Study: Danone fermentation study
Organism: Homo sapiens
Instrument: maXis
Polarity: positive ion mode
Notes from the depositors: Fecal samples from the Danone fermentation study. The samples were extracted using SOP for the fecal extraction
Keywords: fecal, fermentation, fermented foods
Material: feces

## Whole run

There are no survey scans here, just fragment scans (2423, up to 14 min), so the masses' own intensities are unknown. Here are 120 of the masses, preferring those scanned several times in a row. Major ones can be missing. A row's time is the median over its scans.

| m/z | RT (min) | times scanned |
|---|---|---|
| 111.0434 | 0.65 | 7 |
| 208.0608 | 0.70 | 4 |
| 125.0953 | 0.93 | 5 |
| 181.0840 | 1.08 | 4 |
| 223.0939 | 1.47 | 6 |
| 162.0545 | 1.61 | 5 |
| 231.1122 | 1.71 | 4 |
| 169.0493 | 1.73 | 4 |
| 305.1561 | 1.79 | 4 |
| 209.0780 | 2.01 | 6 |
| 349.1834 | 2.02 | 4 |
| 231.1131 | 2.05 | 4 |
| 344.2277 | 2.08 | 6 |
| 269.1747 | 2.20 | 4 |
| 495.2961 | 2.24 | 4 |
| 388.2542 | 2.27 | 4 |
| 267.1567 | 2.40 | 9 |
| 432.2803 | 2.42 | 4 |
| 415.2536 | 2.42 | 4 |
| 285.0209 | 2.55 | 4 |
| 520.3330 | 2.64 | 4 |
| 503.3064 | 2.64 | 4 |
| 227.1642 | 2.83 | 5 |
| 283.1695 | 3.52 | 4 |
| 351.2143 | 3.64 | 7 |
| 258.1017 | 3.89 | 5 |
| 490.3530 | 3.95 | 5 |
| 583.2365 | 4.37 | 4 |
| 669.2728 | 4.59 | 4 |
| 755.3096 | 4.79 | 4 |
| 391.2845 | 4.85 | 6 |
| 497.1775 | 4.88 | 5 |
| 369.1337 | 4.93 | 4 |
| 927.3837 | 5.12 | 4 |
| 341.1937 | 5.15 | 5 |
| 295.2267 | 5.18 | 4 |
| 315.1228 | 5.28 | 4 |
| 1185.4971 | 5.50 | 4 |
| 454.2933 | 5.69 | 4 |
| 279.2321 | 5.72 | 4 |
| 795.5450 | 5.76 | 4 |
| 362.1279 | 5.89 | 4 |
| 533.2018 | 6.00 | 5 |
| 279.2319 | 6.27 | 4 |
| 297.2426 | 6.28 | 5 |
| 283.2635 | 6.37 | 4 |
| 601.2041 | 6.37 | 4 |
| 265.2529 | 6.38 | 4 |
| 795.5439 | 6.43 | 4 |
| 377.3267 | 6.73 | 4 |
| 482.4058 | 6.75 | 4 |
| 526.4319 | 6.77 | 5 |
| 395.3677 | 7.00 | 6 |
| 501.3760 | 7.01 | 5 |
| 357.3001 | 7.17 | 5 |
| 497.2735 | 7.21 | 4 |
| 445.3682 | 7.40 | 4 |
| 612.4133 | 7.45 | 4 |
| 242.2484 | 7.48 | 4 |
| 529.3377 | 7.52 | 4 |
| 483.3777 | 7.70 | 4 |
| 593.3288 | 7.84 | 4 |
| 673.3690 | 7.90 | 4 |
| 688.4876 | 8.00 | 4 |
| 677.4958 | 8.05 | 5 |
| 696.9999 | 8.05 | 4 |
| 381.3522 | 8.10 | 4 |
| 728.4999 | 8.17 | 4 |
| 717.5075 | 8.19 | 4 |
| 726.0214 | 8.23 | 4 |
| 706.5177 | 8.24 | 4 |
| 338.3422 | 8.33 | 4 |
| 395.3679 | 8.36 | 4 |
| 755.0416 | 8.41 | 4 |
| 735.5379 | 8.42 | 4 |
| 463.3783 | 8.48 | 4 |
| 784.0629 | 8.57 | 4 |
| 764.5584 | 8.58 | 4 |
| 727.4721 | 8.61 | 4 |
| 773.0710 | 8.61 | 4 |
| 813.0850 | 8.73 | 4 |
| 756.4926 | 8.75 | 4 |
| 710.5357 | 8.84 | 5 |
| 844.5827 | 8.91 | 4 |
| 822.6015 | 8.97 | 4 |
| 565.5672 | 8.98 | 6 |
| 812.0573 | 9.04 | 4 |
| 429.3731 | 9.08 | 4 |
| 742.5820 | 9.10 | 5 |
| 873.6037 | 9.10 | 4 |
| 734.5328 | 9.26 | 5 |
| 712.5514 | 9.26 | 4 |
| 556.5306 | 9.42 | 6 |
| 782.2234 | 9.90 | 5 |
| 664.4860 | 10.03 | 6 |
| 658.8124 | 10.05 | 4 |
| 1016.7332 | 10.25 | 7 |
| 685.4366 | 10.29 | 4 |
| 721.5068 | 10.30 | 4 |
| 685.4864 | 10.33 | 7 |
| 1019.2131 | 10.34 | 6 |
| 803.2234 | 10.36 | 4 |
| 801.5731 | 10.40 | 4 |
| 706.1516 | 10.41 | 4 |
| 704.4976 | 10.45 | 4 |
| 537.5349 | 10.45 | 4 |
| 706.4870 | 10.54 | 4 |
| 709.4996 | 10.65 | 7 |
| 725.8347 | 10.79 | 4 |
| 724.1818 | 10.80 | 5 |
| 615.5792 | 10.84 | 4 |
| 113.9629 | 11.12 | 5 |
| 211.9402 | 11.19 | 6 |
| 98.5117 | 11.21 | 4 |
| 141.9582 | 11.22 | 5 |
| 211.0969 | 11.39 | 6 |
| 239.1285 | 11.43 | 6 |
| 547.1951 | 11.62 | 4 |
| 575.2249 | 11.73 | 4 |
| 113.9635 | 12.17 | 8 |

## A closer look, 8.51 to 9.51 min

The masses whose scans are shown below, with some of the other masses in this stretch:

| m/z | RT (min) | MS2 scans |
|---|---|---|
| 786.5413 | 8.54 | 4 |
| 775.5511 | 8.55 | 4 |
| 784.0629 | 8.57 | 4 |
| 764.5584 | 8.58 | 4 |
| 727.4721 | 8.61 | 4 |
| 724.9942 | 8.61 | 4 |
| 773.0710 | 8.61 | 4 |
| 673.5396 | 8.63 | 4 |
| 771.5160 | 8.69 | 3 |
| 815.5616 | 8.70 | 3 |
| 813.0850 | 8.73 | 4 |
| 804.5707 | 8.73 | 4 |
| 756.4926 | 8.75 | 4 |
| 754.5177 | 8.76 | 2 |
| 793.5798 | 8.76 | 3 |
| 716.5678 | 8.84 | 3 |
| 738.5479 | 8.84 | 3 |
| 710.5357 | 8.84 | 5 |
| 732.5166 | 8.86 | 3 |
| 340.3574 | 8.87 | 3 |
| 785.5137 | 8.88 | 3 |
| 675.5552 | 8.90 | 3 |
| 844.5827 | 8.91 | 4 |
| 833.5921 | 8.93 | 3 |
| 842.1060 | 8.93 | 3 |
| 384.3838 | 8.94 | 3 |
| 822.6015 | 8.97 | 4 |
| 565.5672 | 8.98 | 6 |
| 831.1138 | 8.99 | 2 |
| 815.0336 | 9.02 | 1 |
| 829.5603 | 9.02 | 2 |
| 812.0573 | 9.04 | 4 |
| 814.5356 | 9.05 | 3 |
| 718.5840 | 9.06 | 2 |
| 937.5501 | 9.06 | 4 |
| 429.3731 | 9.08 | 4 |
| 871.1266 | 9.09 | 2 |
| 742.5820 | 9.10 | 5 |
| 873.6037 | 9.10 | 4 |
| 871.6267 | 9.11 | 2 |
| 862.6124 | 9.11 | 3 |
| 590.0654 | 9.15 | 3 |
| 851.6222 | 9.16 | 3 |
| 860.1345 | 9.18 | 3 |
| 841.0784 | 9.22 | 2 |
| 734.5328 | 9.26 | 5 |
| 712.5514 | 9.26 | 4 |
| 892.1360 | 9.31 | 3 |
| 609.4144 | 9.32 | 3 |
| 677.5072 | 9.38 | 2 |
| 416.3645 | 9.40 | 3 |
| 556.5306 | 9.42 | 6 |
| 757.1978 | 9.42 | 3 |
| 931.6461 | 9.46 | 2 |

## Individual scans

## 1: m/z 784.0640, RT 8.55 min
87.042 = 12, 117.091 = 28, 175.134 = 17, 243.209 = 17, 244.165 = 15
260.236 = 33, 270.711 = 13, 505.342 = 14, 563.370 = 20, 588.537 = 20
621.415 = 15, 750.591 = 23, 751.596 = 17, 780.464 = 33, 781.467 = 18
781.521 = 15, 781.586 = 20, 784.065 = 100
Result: Fragments with one fitting formula: 117.091 C6H13O2+. No confident formula. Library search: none.

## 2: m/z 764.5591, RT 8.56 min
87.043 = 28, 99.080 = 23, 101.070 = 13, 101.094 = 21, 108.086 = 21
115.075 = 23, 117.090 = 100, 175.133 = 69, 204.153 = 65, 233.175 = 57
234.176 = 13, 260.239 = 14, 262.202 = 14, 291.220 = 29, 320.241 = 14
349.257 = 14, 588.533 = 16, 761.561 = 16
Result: Ion formula probably C44H79NO7P+. This scan alone may not settle the call.

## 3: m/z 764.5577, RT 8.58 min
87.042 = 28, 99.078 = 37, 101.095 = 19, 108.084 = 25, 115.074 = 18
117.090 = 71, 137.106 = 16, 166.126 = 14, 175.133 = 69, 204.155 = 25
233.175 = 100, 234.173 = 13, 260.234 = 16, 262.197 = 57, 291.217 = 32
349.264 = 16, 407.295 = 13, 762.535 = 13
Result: Ion formula probably C44H79NO7P+. This scan alone may not settle the call.

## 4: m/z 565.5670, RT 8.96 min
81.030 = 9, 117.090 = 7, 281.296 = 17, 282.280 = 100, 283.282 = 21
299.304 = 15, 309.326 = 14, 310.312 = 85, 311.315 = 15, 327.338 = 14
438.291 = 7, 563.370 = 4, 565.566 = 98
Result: Composition C36H73N2O2+; not identified further. This scan alone may not settle the call.

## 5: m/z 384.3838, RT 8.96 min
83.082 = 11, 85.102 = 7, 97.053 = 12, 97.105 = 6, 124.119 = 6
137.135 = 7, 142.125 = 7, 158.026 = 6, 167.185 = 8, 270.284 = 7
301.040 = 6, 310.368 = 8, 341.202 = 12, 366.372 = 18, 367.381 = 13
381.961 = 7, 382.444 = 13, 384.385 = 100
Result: Composition C24H50NO2+; not identified further.

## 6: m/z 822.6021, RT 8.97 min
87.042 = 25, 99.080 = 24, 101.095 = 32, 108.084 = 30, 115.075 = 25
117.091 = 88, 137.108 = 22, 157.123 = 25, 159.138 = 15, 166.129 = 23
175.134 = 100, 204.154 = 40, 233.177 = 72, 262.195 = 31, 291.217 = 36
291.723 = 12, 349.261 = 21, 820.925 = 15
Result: Fragments with one fitting formula: 117.091 C6H13O2+, 115.075 C6H11O2+, 99.080 C6H11O+. No confident formula. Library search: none.

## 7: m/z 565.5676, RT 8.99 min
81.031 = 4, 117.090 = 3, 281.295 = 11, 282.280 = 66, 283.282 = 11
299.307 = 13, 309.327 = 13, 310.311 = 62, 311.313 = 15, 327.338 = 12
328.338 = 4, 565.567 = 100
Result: Composition C36H73N2O2+; not identified further. This scan alone may not settle the call.

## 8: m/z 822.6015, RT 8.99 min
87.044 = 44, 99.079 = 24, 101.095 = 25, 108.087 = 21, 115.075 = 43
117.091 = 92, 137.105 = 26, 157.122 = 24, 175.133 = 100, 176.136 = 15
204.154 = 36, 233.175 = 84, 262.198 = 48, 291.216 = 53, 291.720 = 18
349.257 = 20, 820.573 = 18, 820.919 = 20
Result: Fragments with one fitting formula: 157.122 C9H17O2+, 117.091 C6H13O2+, 115.075 C6H11O2+, 101.095 C6H13O+, 87.044 C4H7O2+. No confident formula. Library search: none.

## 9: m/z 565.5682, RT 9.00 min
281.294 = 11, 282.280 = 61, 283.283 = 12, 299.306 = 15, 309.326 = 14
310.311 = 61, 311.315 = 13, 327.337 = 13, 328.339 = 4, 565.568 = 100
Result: Composition C36H73N2O2+; not identified further. This scan alone may not settle the call.

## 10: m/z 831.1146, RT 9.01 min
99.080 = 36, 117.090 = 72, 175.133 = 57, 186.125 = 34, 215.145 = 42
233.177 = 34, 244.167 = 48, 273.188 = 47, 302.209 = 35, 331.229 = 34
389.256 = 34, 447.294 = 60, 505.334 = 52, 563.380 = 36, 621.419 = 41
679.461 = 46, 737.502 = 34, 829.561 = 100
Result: Fragments with one fitting formula: 99.080 C6H11O+. No confident formula. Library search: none.

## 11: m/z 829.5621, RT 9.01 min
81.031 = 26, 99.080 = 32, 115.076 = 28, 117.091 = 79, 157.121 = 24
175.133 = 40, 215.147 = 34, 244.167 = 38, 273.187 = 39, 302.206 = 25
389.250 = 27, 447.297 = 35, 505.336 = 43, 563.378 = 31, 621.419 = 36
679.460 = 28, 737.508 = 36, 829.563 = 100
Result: Fragments with one fitting formula: 157.121 C9H17O2+, 117.091 C6H13O2+, 99.080 C6H11O+. No confident formula. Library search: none.

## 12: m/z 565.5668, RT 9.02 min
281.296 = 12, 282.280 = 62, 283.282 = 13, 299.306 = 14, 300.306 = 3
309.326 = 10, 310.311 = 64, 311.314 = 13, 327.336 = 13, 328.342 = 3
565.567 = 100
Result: Composition C36H73N2O2+; not identified further. This scan alone may not settle the call.

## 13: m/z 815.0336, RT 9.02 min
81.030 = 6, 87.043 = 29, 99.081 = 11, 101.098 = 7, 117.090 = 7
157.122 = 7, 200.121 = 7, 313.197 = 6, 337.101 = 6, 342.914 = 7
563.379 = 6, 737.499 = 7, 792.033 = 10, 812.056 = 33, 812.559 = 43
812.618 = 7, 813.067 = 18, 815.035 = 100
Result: Fragments with one fitting formula: 157.122 C9H17O2+, 117.090 C6H13O2+. No confident formula. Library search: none.

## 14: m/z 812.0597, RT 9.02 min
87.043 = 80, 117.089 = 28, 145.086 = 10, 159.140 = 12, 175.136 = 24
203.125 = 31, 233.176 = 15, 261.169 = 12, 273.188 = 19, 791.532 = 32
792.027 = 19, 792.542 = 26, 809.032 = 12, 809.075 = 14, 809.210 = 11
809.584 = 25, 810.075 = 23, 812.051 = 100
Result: Fragments with one fitting formula: 145.086 C7H13O3+. No confident formula. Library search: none.

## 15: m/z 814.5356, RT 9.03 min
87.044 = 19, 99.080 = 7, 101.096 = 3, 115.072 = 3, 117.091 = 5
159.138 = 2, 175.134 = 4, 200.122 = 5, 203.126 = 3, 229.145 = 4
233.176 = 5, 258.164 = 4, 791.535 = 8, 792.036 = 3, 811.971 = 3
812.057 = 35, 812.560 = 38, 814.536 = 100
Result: Fragments with one fitting formula: 159.138 C9H19O2+, 117.091 C6H13O2+, 101.096 C6H13O+, 99.080 C6H11O+, 87.044 C4H7O2+. No confident formula. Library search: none.

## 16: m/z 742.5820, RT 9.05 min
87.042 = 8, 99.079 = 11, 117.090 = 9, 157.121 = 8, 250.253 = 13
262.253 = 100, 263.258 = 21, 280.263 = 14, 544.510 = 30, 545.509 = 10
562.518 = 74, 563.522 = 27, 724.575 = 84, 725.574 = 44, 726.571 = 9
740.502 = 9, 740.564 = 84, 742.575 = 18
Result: Composition C42H80NO9+; not identified further. This scan alone may not settle the call.

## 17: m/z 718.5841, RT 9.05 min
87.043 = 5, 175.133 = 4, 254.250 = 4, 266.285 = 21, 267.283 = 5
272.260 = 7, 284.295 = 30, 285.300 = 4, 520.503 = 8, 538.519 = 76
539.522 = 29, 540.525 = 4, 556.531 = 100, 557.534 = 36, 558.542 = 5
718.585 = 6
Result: Composition C40H80NO9+; not identified further.

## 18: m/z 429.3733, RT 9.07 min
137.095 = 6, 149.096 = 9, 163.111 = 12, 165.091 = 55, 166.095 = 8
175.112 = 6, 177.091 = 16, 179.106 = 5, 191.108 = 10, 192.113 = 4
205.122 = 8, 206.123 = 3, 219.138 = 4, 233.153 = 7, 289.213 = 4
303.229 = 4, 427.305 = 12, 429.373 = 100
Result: Ion C29H49O2+, likely [M+H]+ of C29H48O2; structure open. Estimated probability 0.70. Class: Prenol lipids.
Peaks:
429.373 precursor
233.153 C15H21O2+
219.138 C14H19O2+
205.122 C13H17O2+
179.106 C11H15O2+
177.091 C11H13O2+
175.112 C12H15O+
165.091 C10H13O2+
163.111 C11H15O+
149.096 C10H13O+
137.095 C9H13O+

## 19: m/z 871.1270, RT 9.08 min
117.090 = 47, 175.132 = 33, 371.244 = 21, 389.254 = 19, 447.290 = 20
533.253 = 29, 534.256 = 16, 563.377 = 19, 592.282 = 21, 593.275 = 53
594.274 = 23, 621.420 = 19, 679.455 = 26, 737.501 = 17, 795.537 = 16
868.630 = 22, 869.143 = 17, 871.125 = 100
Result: Fragments with one fitting formula: 117.090 C6H13O2+. No confident formula. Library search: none.

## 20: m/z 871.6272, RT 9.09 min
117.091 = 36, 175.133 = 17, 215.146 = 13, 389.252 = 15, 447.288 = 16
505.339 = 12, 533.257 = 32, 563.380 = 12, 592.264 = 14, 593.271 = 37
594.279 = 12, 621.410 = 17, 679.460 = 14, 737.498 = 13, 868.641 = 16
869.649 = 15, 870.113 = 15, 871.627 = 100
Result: Fragments with one fitting formula: 117.091 C6H13O2+. No confident formula. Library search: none.

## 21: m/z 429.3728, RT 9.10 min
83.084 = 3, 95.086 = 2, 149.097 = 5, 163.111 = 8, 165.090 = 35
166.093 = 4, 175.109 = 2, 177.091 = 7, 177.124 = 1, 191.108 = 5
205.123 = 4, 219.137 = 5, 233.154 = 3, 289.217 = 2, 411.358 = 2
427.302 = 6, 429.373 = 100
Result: Composition C29H49O2+; not identified further. This scan alone may not settle the call. Estimated probability 0.95.
Peaks:
429.373 precursor
219.137 C14H19O2+
177.091 C11H13O2+
165.090 C10H13O2+
163.111 C11H15O+
95.086 C7H11+

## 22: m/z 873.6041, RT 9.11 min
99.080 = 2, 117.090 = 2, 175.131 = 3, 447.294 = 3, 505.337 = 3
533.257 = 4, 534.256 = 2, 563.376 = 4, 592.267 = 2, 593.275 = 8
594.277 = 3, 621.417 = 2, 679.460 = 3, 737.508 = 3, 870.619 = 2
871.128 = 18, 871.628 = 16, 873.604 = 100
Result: Fragments with one fitting formula: 117.090 C6H13O2+, 99.080 C6H11O+. No confident formula. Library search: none.

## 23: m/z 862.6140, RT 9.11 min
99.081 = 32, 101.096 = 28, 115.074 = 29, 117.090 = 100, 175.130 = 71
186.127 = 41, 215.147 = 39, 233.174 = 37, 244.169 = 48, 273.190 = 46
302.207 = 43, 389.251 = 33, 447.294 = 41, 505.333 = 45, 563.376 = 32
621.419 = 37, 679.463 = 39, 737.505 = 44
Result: Fragments with one fitting formula: 117.090 C6H13O2+, 101.096 C6H13O+, 99.081 C6H11O+. No confident formula. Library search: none.

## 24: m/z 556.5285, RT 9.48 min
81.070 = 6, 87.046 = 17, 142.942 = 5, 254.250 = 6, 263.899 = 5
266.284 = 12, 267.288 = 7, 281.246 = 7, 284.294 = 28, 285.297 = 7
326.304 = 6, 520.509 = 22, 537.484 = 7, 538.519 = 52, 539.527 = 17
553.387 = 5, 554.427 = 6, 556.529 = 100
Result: Ion formula probably C34H70NO4+. Estimated probability 0.60. Class: Sphingolipids.
Peaks:
556.529 precursor
538.519 C34H68NO3+ (H2O lost)
520.509 C34H66NO2+ (2 H2O lost)
326.304 C20H40NO2+
284.294 C18H38NO+
281.246 C18H33O2+
266.284 C18H36N+
81.070 C6H9+

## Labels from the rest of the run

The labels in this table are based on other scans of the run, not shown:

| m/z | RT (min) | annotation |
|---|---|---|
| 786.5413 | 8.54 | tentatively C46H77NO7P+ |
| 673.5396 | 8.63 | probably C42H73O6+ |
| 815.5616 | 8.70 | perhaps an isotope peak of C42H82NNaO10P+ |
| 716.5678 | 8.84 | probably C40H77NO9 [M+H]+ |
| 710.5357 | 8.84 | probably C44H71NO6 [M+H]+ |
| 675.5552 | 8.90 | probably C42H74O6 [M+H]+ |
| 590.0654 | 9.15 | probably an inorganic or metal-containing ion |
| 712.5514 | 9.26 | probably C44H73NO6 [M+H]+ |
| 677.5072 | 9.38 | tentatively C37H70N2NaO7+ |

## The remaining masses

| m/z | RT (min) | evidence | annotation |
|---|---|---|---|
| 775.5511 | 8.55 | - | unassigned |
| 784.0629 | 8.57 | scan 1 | unassigned |
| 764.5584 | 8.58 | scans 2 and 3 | tentatively C44H79NO7P+ |
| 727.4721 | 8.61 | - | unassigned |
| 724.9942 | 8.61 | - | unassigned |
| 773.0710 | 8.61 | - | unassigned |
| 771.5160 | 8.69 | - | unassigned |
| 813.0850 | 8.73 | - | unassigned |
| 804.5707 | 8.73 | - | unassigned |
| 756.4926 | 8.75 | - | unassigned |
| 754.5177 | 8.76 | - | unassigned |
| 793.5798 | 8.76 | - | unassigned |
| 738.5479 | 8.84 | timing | probably [M+Na]+ of the molecule that gives 716.5678 (C40H77NO9) |
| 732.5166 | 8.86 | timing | probably [M+Na]+ of the molecule that gives 710.5357 (C44H71NO6) |
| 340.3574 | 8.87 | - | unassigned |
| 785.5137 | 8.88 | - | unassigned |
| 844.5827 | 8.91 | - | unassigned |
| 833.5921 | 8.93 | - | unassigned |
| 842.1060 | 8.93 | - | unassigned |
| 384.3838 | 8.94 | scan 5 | probably C24H50NO2+ |
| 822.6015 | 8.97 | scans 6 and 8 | unassigned |
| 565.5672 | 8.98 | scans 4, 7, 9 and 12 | probably C36H73N2O2+ |
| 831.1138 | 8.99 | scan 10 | unassigned |
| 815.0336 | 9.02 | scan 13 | unassigned |
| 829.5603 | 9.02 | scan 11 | unassigned |
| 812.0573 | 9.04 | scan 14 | unassigned |
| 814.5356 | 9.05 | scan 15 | unassigned |
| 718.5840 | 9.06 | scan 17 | probably C40H80NO9+ |
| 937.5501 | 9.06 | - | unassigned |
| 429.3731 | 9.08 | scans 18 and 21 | probably C29H48O2 [M+H]+ |
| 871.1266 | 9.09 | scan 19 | unassigned |
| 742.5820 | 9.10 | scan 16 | probably C42H80NO9+ |
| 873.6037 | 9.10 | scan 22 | unassigned |
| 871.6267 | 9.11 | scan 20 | unassigned |
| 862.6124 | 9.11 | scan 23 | unassigned |
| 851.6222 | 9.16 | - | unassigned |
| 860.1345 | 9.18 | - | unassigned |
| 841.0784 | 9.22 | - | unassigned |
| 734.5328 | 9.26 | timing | probably [M+Na]+ of the molecule that gives 712.5514 (C44H73NO6) |
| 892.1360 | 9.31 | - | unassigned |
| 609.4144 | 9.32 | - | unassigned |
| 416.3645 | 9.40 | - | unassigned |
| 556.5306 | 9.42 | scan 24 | tentatively C34H70NO4+ |
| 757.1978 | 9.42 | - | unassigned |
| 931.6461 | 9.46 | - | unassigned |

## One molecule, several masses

- At 8.84 min, 2 masses probably come from one molecule, C40H77NO9: 716.5678 [M+H]+ and 738.5479 [M+Na]+.
- At 8.84 min, 2 masses probably come from one molecule, C44H71NO6: 710.5357 [M+H]+ and 732.5166 [M+Na]+.
- At 9.26 min, 2 masses probably come from one molecule, C44H73NO6: 712.5514 [M+H]+ and 734.5328 [M+Na]+.